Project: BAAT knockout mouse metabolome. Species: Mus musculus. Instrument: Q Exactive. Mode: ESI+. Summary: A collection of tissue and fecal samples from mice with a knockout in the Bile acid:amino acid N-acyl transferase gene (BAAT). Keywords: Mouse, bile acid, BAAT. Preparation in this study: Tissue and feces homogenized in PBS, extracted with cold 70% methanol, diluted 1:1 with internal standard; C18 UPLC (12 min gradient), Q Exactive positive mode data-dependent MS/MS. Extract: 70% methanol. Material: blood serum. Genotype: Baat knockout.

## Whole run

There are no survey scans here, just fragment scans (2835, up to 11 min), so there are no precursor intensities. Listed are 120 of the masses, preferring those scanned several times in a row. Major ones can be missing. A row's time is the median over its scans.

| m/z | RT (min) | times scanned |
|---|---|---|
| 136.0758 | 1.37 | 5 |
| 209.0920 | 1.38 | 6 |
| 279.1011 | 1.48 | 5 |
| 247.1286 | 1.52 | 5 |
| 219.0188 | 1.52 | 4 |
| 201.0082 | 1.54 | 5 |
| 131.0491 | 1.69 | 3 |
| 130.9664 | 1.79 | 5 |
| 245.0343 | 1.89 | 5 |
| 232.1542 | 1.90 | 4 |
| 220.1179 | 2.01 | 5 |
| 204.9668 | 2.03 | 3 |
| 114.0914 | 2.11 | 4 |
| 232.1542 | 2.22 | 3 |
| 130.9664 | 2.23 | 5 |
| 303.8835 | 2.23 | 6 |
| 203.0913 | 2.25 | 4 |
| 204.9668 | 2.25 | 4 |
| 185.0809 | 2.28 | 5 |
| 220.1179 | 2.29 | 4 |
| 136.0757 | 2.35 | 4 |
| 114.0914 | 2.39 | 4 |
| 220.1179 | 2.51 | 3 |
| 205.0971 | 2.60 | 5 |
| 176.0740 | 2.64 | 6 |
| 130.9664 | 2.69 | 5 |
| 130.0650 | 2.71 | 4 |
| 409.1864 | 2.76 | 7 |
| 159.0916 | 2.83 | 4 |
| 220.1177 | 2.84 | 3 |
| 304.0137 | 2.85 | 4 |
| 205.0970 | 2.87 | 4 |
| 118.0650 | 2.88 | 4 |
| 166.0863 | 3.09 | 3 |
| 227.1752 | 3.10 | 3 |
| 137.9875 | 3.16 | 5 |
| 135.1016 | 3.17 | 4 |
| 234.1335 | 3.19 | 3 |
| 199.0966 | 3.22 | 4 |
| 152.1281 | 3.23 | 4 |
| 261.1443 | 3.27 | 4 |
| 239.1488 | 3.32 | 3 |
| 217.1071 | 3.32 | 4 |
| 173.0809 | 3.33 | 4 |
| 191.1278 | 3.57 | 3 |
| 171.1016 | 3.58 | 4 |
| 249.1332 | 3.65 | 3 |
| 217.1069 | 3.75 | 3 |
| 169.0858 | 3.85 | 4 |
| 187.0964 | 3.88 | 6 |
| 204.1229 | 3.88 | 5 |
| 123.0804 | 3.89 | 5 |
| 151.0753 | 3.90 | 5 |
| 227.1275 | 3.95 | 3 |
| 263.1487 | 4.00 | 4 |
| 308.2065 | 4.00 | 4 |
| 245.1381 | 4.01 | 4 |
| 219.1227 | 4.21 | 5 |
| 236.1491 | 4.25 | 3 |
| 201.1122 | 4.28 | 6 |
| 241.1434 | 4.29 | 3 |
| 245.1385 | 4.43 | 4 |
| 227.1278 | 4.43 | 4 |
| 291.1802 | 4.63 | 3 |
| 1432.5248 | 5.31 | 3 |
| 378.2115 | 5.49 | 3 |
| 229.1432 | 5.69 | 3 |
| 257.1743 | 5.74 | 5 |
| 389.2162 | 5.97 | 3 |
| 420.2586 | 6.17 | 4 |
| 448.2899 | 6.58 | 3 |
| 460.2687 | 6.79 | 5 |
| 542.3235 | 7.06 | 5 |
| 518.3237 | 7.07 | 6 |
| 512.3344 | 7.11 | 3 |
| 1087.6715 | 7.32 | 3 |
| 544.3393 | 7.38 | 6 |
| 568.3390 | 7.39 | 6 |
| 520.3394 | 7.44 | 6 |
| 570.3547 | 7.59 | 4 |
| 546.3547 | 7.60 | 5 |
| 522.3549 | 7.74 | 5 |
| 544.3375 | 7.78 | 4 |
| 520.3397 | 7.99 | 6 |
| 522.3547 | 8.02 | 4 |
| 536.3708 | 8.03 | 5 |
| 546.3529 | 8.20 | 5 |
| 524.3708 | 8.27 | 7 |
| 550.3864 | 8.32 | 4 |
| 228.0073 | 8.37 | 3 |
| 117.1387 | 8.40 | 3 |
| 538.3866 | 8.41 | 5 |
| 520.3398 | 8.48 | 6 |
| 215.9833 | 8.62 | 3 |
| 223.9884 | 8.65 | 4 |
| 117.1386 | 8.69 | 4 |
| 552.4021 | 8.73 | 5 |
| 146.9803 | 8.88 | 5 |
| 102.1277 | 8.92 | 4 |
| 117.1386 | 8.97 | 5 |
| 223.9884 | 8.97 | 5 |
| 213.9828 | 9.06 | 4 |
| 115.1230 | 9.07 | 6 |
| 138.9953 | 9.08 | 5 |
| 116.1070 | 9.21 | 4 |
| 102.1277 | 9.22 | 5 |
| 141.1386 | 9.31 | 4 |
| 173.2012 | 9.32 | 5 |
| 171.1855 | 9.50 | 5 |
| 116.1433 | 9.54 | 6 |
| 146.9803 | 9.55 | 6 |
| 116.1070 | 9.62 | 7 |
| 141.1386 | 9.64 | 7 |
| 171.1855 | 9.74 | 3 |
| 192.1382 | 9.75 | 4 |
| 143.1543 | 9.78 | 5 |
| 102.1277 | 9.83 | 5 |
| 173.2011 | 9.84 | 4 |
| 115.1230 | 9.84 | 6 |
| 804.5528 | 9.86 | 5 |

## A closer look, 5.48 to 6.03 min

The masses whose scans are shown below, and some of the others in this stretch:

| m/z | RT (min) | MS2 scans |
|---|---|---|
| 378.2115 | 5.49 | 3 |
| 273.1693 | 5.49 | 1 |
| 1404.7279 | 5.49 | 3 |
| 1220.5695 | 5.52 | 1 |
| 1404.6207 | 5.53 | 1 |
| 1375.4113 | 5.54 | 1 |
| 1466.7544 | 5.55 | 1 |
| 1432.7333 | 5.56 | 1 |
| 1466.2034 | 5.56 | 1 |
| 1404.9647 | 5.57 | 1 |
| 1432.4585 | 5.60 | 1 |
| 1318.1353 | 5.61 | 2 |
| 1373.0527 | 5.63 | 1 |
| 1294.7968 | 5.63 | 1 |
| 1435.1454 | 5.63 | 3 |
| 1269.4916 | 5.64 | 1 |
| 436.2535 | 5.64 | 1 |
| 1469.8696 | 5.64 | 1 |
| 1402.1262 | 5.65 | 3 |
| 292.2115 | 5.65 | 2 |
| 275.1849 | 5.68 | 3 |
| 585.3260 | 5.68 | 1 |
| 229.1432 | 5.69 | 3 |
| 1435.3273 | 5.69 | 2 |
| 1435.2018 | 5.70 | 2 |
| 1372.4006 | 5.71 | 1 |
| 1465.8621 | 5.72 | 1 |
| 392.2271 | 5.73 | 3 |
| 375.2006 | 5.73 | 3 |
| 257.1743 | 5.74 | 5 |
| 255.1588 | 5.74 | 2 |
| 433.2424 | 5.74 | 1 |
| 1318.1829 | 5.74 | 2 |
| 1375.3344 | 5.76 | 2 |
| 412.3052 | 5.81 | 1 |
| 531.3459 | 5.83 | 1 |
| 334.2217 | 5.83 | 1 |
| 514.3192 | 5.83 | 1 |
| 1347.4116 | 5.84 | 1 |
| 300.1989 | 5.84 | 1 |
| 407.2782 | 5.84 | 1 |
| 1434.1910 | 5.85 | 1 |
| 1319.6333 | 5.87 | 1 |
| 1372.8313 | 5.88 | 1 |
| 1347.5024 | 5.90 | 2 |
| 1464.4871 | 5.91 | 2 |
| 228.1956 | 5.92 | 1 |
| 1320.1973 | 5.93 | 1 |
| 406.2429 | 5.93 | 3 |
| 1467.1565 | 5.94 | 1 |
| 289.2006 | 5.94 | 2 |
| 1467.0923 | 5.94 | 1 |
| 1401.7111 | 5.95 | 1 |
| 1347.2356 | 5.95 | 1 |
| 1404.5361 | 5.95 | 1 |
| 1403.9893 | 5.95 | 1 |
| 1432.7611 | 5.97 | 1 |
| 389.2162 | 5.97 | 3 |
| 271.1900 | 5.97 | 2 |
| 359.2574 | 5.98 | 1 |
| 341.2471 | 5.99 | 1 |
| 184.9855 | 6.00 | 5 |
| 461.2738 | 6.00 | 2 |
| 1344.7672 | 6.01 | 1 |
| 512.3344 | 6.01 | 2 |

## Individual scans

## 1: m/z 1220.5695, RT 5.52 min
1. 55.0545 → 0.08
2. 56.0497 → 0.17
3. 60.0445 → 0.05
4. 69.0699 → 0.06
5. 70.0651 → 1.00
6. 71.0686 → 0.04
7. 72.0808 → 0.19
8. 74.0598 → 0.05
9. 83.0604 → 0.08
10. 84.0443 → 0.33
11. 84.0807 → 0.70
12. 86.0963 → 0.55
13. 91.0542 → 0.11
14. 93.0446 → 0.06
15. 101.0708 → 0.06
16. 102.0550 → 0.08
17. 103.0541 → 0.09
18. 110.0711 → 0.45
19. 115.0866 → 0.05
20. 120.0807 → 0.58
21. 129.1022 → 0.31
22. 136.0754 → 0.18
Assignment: Low-mass fragments fit 136.0754 C8H10NO+, 129.1022 C6H13N2O+, 120.0807 C8H10N+, 115.0866 C5H11N2O+, 110.0711 C5H8N3+, 103.0541 C8H7+, 102.0550 C4H8NO2+, 101.0708 C4H9N2O+, 93.0446 C5H5N2+, 91.0542 C7H7+, 86.0963 C5H12N+, 84.0807 C5H10N+, 84.0443 C4H6NO+, 83.0604 C4H7N2+, 74.0598 C3H8NO+, 72.0808 C4H10N+, 70.0651 C4H8N+, 69.0699 C5H9+, 56.0497 C3H6N+, 55.0545 C4H7+. Commonly read as 136.0754 (tyrosine immonium), 120.0807 (phenylalanine immonium), 110.0711 (histidine immonium), though other structures fit.

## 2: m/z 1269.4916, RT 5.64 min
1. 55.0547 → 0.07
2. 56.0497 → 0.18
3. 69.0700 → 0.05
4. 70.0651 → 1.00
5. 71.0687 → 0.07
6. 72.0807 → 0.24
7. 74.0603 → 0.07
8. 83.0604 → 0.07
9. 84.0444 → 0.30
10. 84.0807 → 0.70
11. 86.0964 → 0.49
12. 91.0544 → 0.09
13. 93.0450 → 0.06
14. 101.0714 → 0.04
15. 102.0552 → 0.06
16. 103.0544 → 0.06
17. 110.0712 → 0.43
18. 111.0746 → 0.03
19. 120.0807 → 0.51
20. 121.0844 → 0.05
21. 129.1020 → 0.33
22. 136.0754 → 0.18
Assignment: Low-mass fragments fit 136.0754 C8H10NO+, 129.1020 C6H13N2O+, 120.0807 C8H10N+, 110.0712 C5H8N3+, 103.0544 C8H7+, 102.0552 C4H8NO2+, 93.0450 C5H5N2+, 91.0544 C7H7+, 86.0964 C5H12N+, 84.0807 C5H10N+, 84.0444 C4H6NO+, 83.0604 C4H7N2+, 74.0603 C3H8NO+, 72.0807 C4H10N+, 70.0651 C4H8N+, 69.0700 C5H9+, 56.0497 C3H6N+, 55.0547 C4H7+. Commonly read as 136.0754 (tyrosine immonium), 120.0807 (phenylalanine immonium), 110.0712 (histidine immonium), though other structures fit.

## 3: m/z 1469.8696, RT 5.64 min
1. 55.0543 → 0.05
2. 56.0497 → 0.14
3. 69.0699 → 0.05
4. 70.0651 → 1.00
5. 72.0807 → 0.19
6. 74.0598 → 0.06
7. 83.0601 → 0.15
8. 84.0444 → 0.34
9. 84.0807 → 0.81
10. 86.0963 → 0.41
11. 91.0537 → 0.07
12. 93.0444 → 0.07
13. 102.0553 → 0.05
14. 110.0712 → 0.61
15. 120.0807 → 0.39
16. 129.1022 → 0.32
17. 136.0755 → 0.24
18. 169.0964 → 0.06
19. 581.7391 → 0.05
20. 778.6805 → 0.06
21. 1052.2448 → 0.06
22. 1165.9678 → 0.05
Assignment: Low-mass fragments fit 136.0755 C8H10NO+, 129.1022 C6H13N2O+, 120.0807 C8H10N+, 110.0712 C5H8N3+, 102.0553 C4H8NO2+, 93.0444 C5H5N2+, 91.0537 C7H7+, 86.0963 C5H12N+, 84.0807 C5H10N+, 84.0444 C4H6NO+, 83.0601 C4H7N2+, 74.0598 C3H8NO+, 72.0807 C4H10N+, 70.0651 C4H8N+, 69.0699 C5H9+, 56.0497 C3H6N+. Commonly read as 136.0755 (tyrosine immonium), 120.0807 (phenylalanine immonium), 110.0712 (histidine immonium), though other structures fit.

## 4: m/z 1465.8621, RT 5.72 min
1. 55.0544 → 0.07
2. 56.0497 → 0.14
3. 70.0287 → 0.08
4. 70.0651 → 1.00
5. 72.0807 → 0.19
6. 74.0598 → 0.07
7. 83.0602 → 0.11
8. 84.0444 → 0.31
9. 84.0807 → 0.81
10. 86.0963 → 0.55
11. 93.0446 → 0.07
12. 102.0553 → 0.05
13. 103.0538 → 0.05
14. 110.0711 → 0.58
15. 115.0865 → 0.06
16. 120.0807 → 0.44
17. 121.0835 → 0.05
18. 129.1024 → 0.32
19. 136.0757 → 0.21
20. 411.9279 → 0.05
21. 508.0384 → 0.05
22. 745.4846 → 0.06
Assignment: Low-mass fragments fit 136.0757 C8H10NO+, 129.1024 C6H13N2O+, 120.0807 C8H10N+, 115.0865 C5H11N2O+, 110.0711 C5H8N3+, 93.0446 C5H5N2+, 86.0963 C5H12N+, 84.0807 C5H10N+, 84.0444 C4H6NO+, 83.0602 C4H7N2+, 74.0598 C3H8NO+, 72.0807 C4H10N+, 70.0651 C4H8N+, 70.0287 C3H4NO+, 56.0497 C3H6N+, 55.0544 C4H7+. Commonly read as 136.0757 (tyrosine immonium), 120.0807 (phenylalanine immonium), 110.0711 (histidine immonium), though other structures fit.

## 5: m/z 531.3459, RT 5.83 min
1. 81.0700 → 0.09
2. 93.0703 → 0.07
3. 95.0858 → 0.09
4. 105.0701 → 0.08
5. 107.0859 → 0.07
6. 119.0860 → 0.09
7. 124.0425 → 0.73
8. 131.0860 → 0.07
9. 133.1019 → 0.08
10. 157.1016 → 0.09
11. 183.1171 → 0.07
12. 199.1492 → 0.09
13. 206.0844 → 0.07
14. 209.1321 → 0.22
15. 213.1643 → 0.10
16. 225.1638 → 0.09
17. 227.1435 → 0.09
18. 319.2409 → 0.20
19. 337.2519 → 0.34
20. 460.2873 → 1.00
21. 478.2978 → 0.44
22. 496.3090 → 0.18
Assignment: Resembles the [M+NH4]+ spectrum of Met-CA (CSCCC(NC(=O)CCC(C)C1CCC2C3C(O)CC4CC(O)CCC4(C)C3CC(O)C12C)C(=O)O, m/z 557.3619); the precursor differs by -C2H2. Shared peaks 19, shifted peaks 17. Likely C27H47NO6S, observed as [M+NH4]+. Likely change: C2H2 fewer. The formula is firmer than the structure.
Peak assignments: 81.0700 C6H9+; 93.0703 C7H9+; 95.0858 C7H11+; 105.0701 C8H9+; 107.0859 C8H11+; 119.0860 C9H11+; 124.0425 C3H10NO2S+; 131.0860 C10H11+; 133.1019 C10H13+; 157.1016 C12H13+; 183.1171 C14H15+; 206.0844 C8H16NO3S+; 213.1643 C16H21+; 225.1638 C17H21+; 227.1435 C16H19O+; 460.2873 C27H42NO3S+; 478.2978 C27H44NO4S+; 496.3090 C27H46NO5S+

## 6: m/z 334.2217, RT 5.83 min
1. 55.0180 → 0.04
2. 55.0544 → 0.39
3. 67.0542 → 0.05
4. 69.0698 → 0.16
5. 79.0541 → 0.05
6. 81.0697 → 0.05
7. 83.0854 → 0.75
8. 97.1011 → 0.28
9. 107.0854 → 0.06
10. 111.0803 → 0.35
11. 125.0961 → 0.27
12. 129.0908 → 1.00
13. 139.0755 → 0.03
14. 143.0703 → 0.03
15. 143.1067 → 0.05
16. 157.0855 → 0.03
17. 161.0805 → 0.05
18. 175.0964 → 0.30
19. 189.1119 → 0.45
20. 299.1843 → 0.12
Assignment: C16H32NO6+; most likely C16H28O6 as [M+NH4]+. No structure assigned.
Peak assignments: 55.0544 C4H7+; 67.0542 C5H7+; 69.0698 C5H9+; 79.0541 C6H7+; 81.0697 C6H9+; 83.0854 C6H11+; 97.1011 C7H13+; 107.0854 C8H11+; 111.0803 C7H11O+; 125.0961 C8H13O+; 129.0908 C7H13O2+; 143.1067 C8H15O2+; 161.0805 C7H13O4+; 175.0964 C8H15O4+; 189.1119 C9H17O4+; 299.1843 C16H27O5+

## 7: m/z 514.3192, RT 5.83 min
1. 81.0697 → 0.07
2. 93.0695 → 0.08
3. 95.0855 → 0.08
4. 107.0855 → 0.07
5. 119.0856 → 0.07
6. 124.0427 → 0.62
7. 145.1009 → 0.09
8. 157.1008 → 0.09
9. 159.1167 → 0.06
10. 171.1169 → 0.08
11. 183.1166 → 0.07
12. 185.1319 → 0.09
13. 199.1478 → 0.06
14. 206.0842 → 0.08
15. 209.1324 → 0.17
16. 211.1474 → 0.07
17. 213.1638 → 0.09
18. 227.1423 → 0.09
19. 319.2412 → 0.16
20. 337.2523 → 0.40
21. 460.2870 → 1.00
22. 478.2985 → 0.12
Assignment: Appears at about the same time as scan 5, and together they fit one molecule, C27H47NO6S, as [M+NH4]+ there and [M+H]+ here. That would make the ion C27H48NO6S+.
Candidates for C27H47NO6S [M+H]+, with the chance of each: CC(CCC(=O)NCCS(C)(=O)=O)C1CCC2C3C(O)CC4CC(O)CCC4(C)C3CC(O)C12C: 0.45; CC(CCC(=O)NCCS(C)(=O)=O)C1CCC2C3C(O)C(O)C4CC(O)CCC4(C)C3CCC12C (in silico): 0.04; none of these: 0.51
Peak assignments: 81.0697 C6H9+; 93.0695 C7H9+; 95.0855 C7H11+; 107.0855 C8H11+; 119.0856 C9H11+; 124.0427 C3H10NO2S+; 145.1009 C11H13+; 157.1008 C12H13+; 159.1167 C12H15+; 171.1169 C13H15+; 183.1166 C14H15+; 185.1319 C14H17+; 199.1478 C15H19+; 206.0842 C8H16NO3S+; 209.1324 C16H17+; 211.1474 C16H19+; 213.1638 C16H21+; 227.1423 C16H19O+; 319.2412 C24H31+; 337.2523 C24H33O+; 460.2870 C27H42NO3S+; 478.2985 C27H44NO4S+

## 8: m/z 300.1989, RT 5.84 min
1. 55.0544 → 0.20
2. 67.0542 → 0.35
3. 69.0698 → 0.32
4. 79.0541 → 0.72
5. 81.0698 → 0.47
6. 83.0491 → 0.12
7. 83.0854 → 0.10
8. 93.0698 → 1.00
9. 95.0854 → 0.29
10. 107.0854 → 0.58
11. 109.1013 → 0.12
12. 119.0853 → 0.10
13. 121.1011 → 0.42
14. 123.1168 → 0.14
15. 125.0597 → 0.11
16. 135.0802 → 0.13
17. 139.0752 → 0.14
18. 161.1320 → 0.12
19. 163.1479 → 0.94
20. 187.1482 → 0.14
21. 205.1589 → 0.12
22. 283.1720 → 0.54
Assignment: Composition C16H30NO2S+; not identified further.
Peak assignments: 55.0544 C4H7+; 67.0542 C5H7+; 69.0698 C5H9+; 79.0541 C6H7+; 81.0698 C6H9+; 83.0491 C5H7O+; 83.0854 C6H11+; 93.0698 C7H9+; 95.0854 C7H11+; 107.0854 C8H11+; 109.1013 C8H13+; 119.0853 C9H11+; 121.1011 C9H13+; 123.1168 C9H15+; 125.0597 C7H9O2+; 135.0802 C9H11O+; 139.0752 C8H11O2+; 161.1320 C12H17+; 163.1479 C12H19+; 187.1482 C14H19+; 205.1589 C14H21O+; 283.1720 C16H27O2S+

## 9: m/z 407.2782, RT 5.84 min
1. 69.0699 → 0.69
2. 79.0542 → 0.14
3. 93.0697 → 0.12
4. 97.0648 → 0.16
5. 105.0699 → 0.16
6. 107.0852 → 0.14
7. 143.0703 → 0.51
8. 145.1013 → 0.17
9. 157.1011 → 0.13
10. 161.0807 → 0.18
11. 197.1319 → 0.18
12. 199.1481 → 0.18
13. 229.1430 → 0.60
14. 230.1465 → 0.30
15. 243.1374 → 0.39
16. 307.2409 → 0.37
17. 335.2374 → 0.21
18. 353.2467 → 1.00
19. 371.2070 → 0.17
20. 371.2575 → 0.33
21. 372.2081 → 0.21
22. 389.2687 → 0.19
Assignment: Tentative: 3-alpha-7-beta-12-keto (C24H38O5, [M+H]+), CC(CCC(=O)O)C1CCC2C3C(O)CC4CC(O)CCC4(C)C3CC(=O)C12C, or a close isomer. Class: Lipids and lipid-like molecules / Steroids and steroid derivatives.
Peak assignments: 93.0697 C7H9+; 105.0699 C8H9+; 107.0852 C8H11+; 145.1013 C11H13+; 157.1011 C12H13+; 197.1319 C15H17+; 199.1481 C15H19+; 307.2409 C23H31+; 335.2374 C24H31O+; 353.2467 C24H33O2+; 371.2575 C24H35O3+; 389.2687 C24H37O4+

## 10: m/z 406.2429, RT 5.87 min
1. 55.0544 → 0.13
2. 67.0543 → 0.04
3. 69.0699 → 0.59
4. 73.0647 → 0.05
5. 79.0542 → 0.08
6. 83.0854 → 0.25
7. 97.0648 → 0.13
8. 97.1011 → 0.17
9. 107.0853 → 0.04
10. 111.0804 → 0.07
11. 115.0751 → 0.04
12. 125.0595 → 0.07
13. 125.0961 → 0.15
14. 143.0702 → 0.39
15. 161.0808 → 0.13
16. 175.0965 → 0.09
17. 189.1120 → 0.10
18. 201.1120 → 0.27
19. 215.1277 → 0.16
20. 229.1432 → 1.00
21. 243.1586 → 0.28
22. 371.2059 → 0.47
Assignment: C19H36NO8+; most likely C19H32O8 as [M+NH4]+. No structure assigned.
Peak assignments: 55.0544 C4H7+; 67.0543 C5H7+; 69.0699 C5H9+; 73.0647 C4H9O+; 79.0542 C6H7+; 83.0854 C6H11+; 97.0648 C6H9O+; 97.1011 C7H13+; 107.0853 C8H11+; 111.0804 C7H11O+; 115.0751 C6H11O2+; 125.0595 C7H9O2+; 125.0961 C8H13O+; 143.0702 C7H11O3+; 161.0808 C7H13O4+; 175.0965 C8H15O4+; 189.1120 C9H17O4+; 201.1120 C10H17O4+; 215.1277 C11H19O4+; 229.1432 C12H21O4+; 243.1586 C13H23O4+; 371.2059 C19H31O7+

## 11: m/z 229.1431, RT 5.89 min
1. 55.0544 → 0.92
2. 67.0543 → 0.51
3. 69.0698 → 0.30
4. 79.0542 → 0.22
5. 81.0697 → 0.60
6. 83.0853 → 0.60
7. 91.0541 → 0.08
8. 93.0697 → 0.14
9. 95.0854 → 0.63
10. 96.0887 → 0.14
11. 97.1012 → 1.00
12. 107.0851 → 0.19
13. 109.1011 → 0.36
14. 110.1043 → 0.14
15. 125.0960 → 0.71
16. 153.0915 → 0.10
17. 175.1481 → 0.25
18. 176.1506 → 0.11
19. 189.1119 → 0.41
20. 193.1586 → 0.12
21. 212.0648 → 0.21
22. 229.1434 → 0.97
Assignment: Composition C12H21O4+; not identified further.
Candidates for C12H20O4 [M+H]+, with the chance of each: 1,5-dioxacyclotetradecane-6,14-dione, O=C1CCCCCCCC(=O)OCCCO1: 0.06; 2-methyl-1,4-dioxacyclotridecane-5,13-dione, CC1COC(=O)CCCCCCCC(=O)O1: 0.04; 9-oxo-9-prop-2-enoxynonanoic acid, C=CCOC(=O)CCCCCCCC(=O)O (in silico): 0.04; none of these: 0.86
Peak assignments: 55.0544 C4H7+; 67.0543 C5H7+; 69.0698 C5H9+; 79.0542 C6H7+; 81.0697 C6H9+; 83.0853 C6H11+; 91.0541 C7H7+; 93.0697 C7H9+; 95.0854 C7H11+; 97.1012 C7H13+; 107.0851 C8H11+; 109.1011 C8H13+; 125.0960 C8H13O+; 153.0915 C9H13O2+; 189.1119 C9H17O4+; 229.1434 C12H21O4+ (precursor)

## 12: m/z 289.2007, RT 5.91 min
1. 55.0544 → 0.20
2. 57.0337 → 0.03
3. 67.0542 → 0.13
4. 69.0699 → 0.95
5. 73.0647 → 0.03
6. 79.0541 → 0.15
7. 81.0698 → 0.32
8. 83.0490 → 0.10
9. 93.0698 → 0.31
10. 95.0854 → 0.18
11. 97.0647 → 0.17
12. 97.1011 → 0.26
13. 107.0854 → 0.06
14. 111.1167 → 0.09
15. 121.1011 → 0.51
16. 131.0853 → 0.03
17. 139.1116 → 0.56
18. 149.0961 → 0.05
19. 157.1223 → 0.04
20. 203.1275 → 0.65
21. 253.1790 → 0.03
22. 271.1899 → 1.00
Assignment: [M+H]+ of C15H28O5; best candidate, uncertain: neopentyl glycol sebacate, CC(C)(CO)COC(=O)CCCCCCCCC(=O)O.
Candidates for C15H28O5 [M+H]+, with the chance of each: neopentyl glycol sebacate, CC(C)(CO)COC(=O)CCCCCCCCC(=O)O: 0.51; 10-(5-hydroxypentoxy)-10-oxodecanoic acid, O=C(O)CCCCCCCCC(=O)OCCCCCO: 0.04; 10-(4-hydroxypentoxy)-10-oxodecanoic acid, CC(O)CCCOC(=O)CCCCCCCCC(=O)O: 0.04; none of these: 0.41
Peak assignments: 55.0544 C4H7+; 67.0542 C5H7+; 69.0699 C5H9+; 79.0541 C6H7+; 81.0698 C6H9+; 83.0490 C5H7O+; 93.0698 C7H9+; 95.0854 C7H11+; 97.0647 C6H9O+; 97.1011 C7H13+; 107.0854 C8H11+; 111.1167 C8H15+; 121.1011 C9H13+; 139.1116 C9H15O+; 149.0961 C10H13O+; 157.1223 C9H17O2+; 203.1275 C10H19O4+; 271.1899 C15H27O4+

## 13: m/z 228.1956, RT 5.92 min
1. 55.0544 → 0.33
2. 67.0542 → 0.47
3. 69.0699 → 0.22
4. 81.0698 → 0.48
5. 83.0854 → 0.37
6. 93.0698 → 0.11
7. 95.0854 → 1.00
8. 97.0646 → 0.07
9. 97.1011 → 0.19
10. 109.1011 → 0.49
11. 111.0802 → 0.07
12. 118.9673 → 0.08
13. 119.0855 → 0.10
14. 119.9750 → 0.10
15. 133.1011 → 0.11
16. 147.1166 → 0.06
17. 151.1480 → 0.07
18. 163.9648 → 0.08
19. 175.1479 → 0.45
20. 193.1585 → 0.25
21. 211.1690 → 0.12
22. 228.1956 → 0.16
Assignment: Composition C13H26NO2+; not identified further.
Peak assignments: 55.0544 C4H7+; 67.0542 C5H7+; 69.0699 C5H9+; 81.0698 C6H9+; 83.0854 C6H11+; 93.0698 C7H9+; 95.0854 C7H11+; 97.0646 C6H9O+; 97.1011 C7H13+; 109.1011 C8H13+; 111.0802 C7H11O+; 119.0855 C9H11+; 133.1011 C10H13+; 147.1166 C11H15+; 151.1480 C11H19+; 175.1479 C13H19+; 193.1585 C13H21O+; 211.1690 C13H23O2+; 228.1956 C13H26NO2+ (precursor)

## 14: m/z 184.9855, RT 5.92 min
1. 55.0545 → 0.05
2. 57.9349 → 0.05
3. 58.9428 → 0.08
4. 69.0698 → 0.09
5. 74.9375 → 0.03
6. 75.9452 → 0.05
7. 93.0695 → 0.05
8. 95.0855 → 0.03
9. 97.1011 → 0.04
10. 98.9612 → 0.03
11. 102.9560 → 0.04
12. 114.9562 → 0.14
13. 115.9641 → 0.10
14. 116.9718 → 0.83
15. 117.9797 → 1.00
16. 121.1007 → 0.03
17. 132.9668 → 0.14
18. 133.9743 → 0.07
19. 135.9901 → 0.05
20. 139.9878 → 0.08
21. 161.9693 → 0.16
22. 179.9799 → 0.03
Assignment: Likely inorganic or metal-containing ion.

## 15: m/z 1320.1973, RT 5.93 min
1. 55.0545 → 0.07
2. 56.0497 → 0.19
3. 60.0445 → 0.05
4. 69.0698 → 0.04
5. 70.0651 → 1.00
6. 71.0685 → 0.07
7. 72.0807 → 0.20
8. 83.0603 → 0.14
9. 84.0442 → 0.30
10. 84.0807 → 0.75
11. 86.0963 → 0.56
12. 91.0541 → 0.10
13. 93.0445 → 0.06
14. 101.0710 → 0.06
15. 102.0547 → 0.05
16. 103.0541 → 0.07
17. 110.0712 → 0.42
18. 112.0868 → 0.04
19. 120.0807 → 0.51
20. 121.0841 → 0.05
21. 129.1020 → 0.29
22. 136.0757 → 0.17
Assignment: Low-mass fragments fit 136.0757 C8H10NO+, 129.1020 C6H13N2O+, 120.0807 C8H10N+, 110.0712 C5H8N3+, 103.0541 C8H7+, 102.0547 C4H8NO2+, 101.0710 C4H9N2O+, 93.0445 C5H5N2+, 91.0541 C7H7+, 86.0963 C5H12N+, 84.0807 C5H10N+, 84.0442 C4H6NO+, 83.0603 C4H7N2+, 72.0807 C4H10N+, 70.0651 C4H8N+, 60.0445 C2H6NO+, 56.0497 C3H6N+, 55.0545 C4H7+. Commonly read as 136.0757 (tyrosine immonium), 120.0807 (phenylalanine immonium), 110.0712 (histidine immonium), though other structures fit.

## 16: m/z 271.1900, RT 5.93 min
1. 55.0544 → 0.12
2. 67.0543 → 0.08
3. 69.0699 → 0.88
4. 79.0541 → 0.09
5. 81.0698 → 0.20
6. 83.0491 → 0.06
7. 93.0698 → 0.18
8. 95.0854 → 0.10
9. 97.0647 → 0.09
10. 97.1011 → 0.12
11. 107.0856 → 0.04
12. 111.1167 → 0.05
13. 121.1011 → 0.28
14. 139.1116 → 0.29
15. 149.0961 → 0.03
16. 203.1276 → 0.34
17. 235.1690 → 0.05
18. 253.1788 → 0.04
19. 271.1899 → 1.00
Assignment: Appears at about the same time as scan 12, and the two masses fit one molecule, C15H28O5, as [M+H]+ there and [M+H-H2O]+ here. So this ion is probably C15H27O4+.
Peak assignments: 55.0544 C4H7+; 67.0543 C5H7+; 69.0699 C5H9+; 79.0541 C6H7+; 81.0698 C6H9+; 83.0491 C5H7O+; 93.0698 C7H9+; 95.0854 C7H11+; 97.0647 C6H9O+; 97.1011 C7H13+; 107.0856 C8H11+; 111.1167 C8H15+; 121.1011 C9H13+; 139.1116 C9H15O+; 203.1276 C10H19O4+; 235.1690 C15H23O2+; 253.1788 C15H25O3+; 271.1899 C15H27O4+ (precursor)

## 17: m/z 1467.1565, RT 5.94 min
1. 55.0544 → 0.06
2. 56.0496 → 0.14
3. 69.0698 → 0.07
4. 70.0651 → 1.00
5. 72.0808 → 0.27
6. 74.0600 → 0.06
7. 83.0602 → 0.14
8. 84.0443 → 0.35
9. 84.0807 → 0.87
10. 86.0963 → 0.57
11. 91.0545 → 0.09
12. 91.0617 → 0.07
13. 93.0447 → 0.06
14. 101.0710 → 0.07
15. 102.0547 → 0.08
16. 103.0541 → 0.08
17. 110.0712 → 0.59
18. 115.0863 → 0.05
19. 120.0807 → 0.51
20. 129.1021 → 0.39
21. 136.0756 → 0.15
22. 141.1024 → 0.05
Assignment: Low-mass fragments fit 141.1024 C7H13N2O+, 136.0756 C8H10NO+, 129.1021 C6H13N2O+, 120.0807 C8H10N+, 115.0863 C5H11N2O+, 110.0712 C5H8N3+, 103.0541 C8H7+, 102.0547 C4H8NO2+, 101.0710 C4H9N2O+, 93.0447 C5H5N2+, 91.0545 C7H7+, 86.0963 C5H12N+, 84.0807 C5H10N+, 84.0443 C4H6NO+, 83.0602 C4H7N2+, 74.0600 C3H8NO+, 72.0808 C4H10N+, 70.0651 C4H8N+, 69.0698 C5H9+, 56.0496 C3H6N+, 55.0544 C4H7+. Commonly read as 136.0756 (tyrosine immonium), 120.0807 (phenylalanine immonium), 110.0712 (histidine immonium), though other structures fit.

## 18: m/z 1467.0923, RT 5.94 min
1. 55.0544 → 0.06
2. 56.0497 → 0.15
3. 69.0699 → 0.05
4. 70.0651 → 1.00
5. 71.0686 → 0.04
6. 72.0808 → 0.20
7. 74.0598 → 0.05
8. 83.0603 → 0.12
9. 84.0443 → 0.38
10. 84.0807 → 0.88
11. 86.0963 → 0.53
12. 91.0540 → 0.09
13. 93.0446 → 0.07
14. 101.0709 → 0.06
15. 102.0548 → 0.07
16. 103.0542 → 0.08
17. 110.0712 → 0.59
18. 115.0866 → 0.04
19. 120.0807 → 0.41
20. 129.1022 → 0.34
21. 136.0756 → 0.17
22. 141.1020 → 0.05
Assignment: Low-mass fragments fit 136.0756 C8H10NO+, 129.1022 C6H13N2O+, 120.0807 C8H10N+, 110.0712 C5H8N3+, 103.0542 C8H7+, 102.0548 C4H8NO2+, 101.0709 C4H9N2O+, 93.0446 C5H5N2+, 91.0540 C7H7+, 86.0963 C5H12N+, 84.0807 C5H10N+, 84.0443 C4H6NO+, 83.0603 C4H7N2+, 74.0598 C3H8NO+, 72.0808 C4H10N+, 70.0651 C4H8N+, 56.0497 C3H6N+, 55.0544 C4H7+. Commonly read as 136.0756 (tyrosine immonium), 120.0807 (phenylalanine immonium), 110.0712 (histidine immonium), though other structures fit.

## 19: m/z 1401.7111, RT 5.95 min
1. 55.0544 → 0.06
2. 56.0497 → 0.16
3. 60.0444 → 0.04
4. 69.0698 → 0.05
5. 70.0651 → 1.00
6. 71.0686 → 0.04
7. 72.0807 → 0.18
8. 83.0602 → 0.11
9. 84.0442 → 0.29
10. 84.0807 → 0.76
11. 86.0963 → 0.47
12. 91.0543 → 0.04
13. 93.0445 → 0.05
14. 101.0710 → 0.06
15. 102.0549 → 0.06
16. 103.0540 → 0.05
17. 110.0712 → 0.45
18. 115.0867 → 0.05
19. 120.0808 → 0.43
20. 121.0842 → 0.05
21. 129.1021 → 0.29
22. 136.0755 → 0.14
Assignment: Low-mass fragments fit 136.0755 C8H10NO+, 129.1021 C6H13N2O+, 120.0808 C8H10N+, 110.0712 C5H8N3+, 103.0540 C8H7+, 102.0549 C4H8NO2+, 101.0710 C4H9N2O+, 86.0963 C5H12N+, 84.0807 C5H10N+, 84.0442 C4H6NO+, 83.0602 C4H7N2+, 72.0807 C4H10N+, 70.0651 C4H8N+, 69.0698 C5H9+, 56.0497 C3H6N+, 55.0544 C4H7+. Commonly read as 120.0808 (phenylalanine immonium), 110.0712 (histidine immonium), 86.0963 (leucine or isoleucine immonium), though other structures fit.

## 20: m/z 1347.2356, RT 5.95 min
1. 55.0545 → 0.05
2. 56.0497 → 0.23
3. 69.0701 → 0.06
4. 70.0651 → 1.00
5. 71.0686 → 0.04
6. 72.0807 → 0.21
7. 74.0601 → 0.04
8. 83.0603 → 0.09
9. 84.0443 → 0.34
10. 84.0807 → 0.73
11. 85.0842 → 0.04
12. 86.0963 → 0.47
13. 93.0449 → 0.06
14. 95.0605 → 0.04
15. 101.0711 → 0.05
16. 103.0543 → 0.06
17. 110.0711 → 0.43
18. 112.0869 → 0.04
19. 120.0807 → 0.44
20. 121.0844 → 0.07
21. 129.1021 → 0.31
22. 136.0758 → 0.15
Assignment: Low-mass fragments fit 136.0758 C8H10NO+, 129.1021 C6H13N2O+, 120.0807 C8H10N+, 110.0711 C5H8N3+, 103.0543 C8H7+, 101.0711 C4H9N2O+, 93.0449 C5H5N2+, 86.0963 C5H12N+, 84.0807 C5H10N+, 84.0443 C4H6NO+, 83.0603 C4H7N2+, 72.0807 C4H10N+, 70.0651 C4H8N+, 69.0701 C5H9+, 56.0497 C3H6N+. Commonly read as 136.0758 (tyrosine immonium), 120.0807 (phenylalanine immonium), 110.0711 (histidine immonium), though other structures fit.

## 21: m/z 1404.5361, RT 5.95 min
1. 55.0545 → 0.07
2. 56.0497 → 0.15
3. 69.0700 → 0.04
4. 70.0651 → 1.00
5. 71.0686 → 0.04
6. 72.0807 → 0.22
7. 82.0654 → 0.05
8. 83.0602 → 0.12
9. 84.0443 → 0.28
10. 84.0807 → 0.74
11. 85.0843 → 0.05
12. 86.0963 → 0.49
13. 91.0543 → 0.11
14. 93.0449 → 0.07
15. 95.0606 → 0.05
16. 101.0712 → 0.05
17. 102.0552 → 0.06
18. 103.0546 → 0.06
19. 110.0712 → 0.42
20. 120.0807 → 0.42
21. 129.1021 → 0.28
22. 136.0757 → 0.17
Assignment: Low-mass fragments fit 136.0757 C8H10NO+, 129.1021 C6H13N2O+, 120.0807 C8H10N+, 110.0712 C5H8N3+, 103.0546 C8H7+, 102.0552 C4H8NO2+, 101.0712 C4H9N2O+, 93.0449 C5H5N2+, 91.0543 C7H7+, 86.0963 C5H12N+, 84.0807 C5H10N+, 84.0443 C4H6NO+, 83.0602 C4H7N2+, 82.0654 C5H8N+, 72.0807 C4H10N+, 70.0651 C4H8N+, 56.0497 C3H6N+, 55.0545 C4H7+. Commonly read as 136.0757 (tyrosine immonium), 120.0807 (phenylalanine immonium), 110.0712 (histidine immonium), though other structures fit.

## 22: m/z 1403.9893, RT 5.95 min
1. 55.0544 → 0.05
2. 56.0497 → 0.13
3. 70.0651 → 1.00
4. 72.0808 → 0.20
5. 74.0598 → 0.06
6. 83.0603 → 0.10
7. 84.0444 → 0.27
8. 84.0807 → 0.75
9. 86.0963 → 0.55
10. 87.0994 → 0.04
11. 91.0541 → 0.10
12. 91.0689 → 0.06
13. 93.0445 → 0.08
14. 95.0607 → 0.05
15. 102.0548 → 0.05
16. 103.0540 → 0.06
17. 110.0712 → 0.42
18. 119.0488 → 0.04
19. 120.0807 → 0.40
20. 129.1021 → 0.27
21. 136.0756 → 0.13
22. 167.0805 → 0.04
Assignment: Low-mass fragments fit 136.0756 C8H10NO+, 129.1021 C6H13N2O+, 120.0807 C8H10N+, 110.0712 C5H8N3+, 103.0540 C8H7+, 102.0548 C4H8NO2+, 93.0445 C5H5N2+, 91.0541 C7H7+, 86.0963 C5H12N+, 84.0807 C5H10N+, 84.0444 C4H6NO+, 83.0603 C4H7N2+, 74.0598 C3H8NO+, 72.0808 C4H10N+, 70.0651 C4H8N+, 56.0497 C3H6N+, 55.0544 C4H7+. Commonly read as 120.0807 (phenylalanine immonium), 110.0712 (histidine immonium), 86.0963 (leucine or isoleucine immonium), though other structures fit.

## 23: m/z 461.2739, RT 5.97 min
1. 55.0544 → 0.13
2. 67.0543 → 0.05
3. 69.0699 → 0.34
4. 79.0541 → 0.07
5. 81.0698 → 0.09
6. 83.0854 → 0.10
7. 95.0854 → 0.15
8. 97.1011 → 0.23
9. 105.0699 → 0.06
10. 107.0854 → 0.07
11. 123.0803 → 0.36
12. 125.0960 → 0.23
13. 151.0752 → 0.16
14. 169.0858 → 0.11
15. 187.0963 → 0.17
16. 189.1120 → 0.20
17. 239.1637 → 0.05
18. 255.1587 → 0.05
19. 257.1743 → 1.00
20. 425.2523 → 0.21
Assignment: C23H41O9+; most likely C23H40O9 as [M+H]+. No structure assigned.
Peak assignments: 55.0544 C4H7+; 67.0543 C5H7+; 69.0699 C5H9+; 79.0541 C6H7+; 81.0698 C6H9+; 83.0854 C6H11+; 95.0854 C7H11+; 97.1011 C7H13+; 105.0699 C8H9+; 107.0854 C8H11+; 123.0803 C8H11O+; 125.0960 C8H13O+; 151.0752 C9H11O2+; 169.0858 C9H13O3+; 187.0963 C9H15O4+; 189.1120 C9H17O4+; 239.1637 C14H23O3+; 255.1587 C14H23O4+; 257.1743 C14H25O4+; 425.2523 C23H37O7+

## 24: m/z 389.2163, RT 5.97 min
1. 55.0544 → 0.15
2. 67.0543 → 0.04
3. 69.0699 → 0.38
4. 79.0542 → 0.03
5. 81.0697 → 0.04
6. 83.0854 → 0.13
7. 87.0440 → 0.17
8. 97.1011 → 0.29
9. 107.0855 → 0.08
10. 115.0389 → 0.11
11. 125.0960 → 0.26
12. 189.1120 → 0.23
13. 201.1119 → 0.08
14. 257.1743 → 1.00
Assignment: Appears at about the same time as scan 10, and together they fit one molecule, C19H32O8, as [M+NH4]+ there and [M+H]+ here. That would make the ion C19H33O8+.
Candidates for C19H32O8 [M+H]+, with the chance of each: CC(C)(COC(=O)CCCCCCCC(=O)O)COC(=O)CCCC(=O)O (in silico): 0.21; none of these: 0.79
Peak assignments: 55.0544 C4H7+; 67.0543 C5H7+; 69.0699 C5H9+; 81.0697 C6H9+; 83.0854 C6H11+; 87.0440 C4H7O2+; 97.1011 C7H13+; 107.0855 C8H11+; 115.0389 C5H7O3+; 125.0960 C8H13O+; 189.1120 C9H17O4+; 201.1119 C10H17O4+; 257.1743 C14H25O4+

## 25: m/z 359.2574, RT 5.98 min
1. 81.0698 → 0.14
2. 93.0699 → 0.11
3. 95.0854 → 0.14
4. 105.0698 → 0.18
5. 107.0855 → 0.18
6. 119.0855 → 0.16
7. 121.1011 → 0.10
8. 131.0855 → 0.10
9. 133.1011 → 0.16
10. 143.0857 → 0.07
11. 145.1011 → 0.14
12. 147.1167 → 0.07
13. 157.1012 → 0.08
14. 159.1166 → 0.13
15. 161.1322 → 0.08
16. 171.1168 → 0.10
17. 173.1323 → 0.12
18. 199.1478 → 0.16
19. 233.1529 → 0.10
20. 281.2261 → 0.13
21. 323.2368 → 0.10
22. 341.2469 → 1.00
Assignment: Composition C23H35O3+; not identified further. Class: Steroids and steroid derivatives.
Peak assignments: 81.0698 C6H9+; 93.0699 C7H9+; 95.0854 C7H11+; 105.0698 C8H9+; 107.0855 C8H11+; 119.0855 C9H11+; 121.1011 C9H13+; 131.0855 C10H11+; 133.1011 C10H13+; 143.0857 C11H11+; 145.1011 C11H13+; 147.1167 C11H15+; 157.1012 C12H13+; 159.1166 C12H15+; 161.1322 C12H17+; 171.1168 C13H15+; 173.1323 C13H17+; 199.1478 C15H19+; 233.1529 C15H21O2+; 281.2261 C21H29+; 323.2368 C23H31O+; 341.2469 C23H33O2+

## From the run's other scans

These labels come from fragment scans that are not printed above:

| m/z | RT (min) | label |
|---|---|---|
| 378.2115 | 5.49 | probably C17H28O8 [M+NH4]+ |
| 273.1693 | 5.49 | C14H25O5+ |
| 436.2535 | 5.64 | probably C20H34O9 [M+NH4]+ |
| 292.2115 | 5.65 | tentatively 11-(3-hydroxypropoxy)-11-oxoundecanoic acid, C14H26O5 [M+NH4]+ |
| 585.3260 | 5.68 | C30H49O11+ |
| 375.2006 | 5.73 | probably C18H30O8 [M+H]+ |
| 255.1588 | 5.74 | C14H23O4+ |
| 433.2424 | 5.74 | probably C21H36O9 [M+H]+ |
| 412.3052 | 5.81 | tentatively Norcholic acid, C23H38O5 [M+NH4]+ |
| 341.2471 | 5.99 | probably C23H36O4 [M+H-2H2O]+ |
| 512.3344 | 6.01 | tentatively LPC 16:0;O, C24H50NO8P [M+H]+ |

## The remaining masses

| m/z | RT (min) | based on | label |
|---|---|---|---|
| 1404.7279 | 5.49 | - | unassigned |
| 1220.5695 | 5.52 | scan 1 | unassigned |
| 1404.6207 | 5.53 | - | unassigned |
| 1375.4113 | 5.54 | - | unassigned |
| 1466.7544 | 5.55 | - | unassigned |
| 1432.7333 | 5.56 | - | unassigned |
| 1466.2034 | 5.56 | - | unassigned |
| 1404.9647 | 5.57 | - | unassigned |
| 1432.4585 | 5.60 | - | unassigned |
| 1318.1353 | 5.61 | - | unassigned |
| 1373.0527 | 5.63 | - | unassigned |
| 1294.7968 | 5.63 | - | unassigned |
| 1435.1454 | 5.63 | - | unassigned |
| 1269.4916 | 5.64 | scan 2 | unassigned |
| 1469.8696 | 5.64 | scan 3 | unassigned |
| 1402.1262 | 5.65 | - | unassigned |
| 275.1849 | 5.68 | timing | probably [M+H]+ of the molecule that gives 292.2115 (tentatively 11-(3-hydroxypropoxy)-11-oxoundecanoic acid) |
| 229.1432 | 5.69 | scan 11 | C12H21O4+ |
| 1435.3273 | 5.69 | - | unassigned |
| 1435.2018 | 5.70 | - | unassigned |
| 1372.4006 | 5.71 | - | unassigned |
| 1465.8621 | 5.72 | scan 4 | unassigned |
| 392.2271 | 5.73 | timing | probably [M+NH4]+ of the molecule that gives 375.2006 (C18H30O8) |
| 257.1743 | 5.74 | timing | probably [M+H-H2O]+ of the molecule that gives 292.2115 (tentatively 11-(3-hydroxypropoxy)-11-oxoundecanoic acid) |
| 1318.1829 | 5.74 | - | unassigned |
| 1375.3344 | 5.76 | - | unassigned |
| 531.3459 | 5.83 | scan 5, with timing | probably [M+NH4]+ of the molecule that gives 514.3192 (C27H47NO6S) |
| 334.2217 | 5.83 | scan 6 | probably C16H28O6 [M+NH4]+ |
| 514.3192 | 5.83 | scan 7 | probably C27H47NO6S [M+H]+ |
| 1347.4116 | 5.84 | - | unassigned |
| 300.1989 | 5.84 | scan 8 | C16H30NO2S+ |
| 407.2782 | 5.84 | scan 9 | tentatively 3-alpha-7-beta-12-keto or an isomer, C24H38O5 [M+H]+ |
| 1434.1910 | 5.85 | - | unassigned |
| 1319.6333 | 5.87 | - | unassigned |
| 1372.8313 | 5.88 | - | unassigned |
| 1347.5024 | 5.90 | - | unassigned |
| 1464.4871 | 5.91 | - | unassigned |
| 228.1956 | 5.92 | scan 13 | C13H26NO2+ |
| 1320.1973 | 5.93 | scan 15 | unassigned |
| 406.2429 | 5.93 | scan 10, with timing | probably [M+NH4]+ of the molecule that gives 389.2162 (C19H32O8) |
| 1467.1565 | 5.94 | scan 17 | unassigned |
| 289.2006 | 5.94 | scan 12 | tentatively neopentyl glycol sebacate, C15H28O5 [M+H]+, usually a lab contaminant |
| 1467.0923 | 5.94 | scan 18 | unassigned |
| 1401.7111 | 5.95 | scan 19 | unassigned |
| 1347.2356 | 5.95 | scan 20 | unassigned |
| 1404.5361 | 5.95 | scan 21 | unassigned |
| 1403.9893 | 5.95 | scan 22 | unassigned |
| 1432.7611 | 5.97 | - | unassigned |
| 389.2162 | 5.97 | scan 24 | probably C19H32O8 [M+H]+ |
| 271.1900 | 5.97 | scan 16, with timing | probably [M+H-H2O]+ of the molecule that gives 289.2006 (tentatively neopentyl glycol sebacate), usually a lab contaminant |
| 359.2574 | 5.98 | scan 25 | C23H35O3+ |
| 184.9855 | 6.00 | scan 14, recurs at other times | probably an inorganic or metal-containing ion (perhaps background, or a peak's tail) |
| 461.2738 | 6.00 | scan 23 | probably C23H40O9 [M+H]+ |
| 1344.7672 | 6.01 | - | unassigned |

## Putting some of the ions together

- At 5.65 min, 3 masses probably come from one molecule, tentatively 11-(3-hydroxypropoxy)-11-oxoundecanoic acid (C14H26O5): 292.2115 [M+NH4]+, 275.1849 [M+H]+ and 257.1743 [M+H-H2O]+.
- At 5.73 min, 2 masses probably come from one molecule, C18H30O8: 375.2006 [M+H]+ and 392.2271 [M+NH4]+.
- At 5.83 min, 2 masses probably come from one molecule, C27H47NO6S: 514.3192 [M+H]+ and 531.3459 [M+NH4]+.
- At 5.94 min, 2 masses probably come from one molecule, tentatively neopentyl glycol sebacate (C15H28O5), usually a lab contaminant: 289.2006 [M+H]+ and 271.1900 [M+H-H2O]+.
- At 5.97 min, 2 masses probably come from one molecule, C19H32O8: 389.2162 [M+H]+ and 406.2429 [M+NH4]+.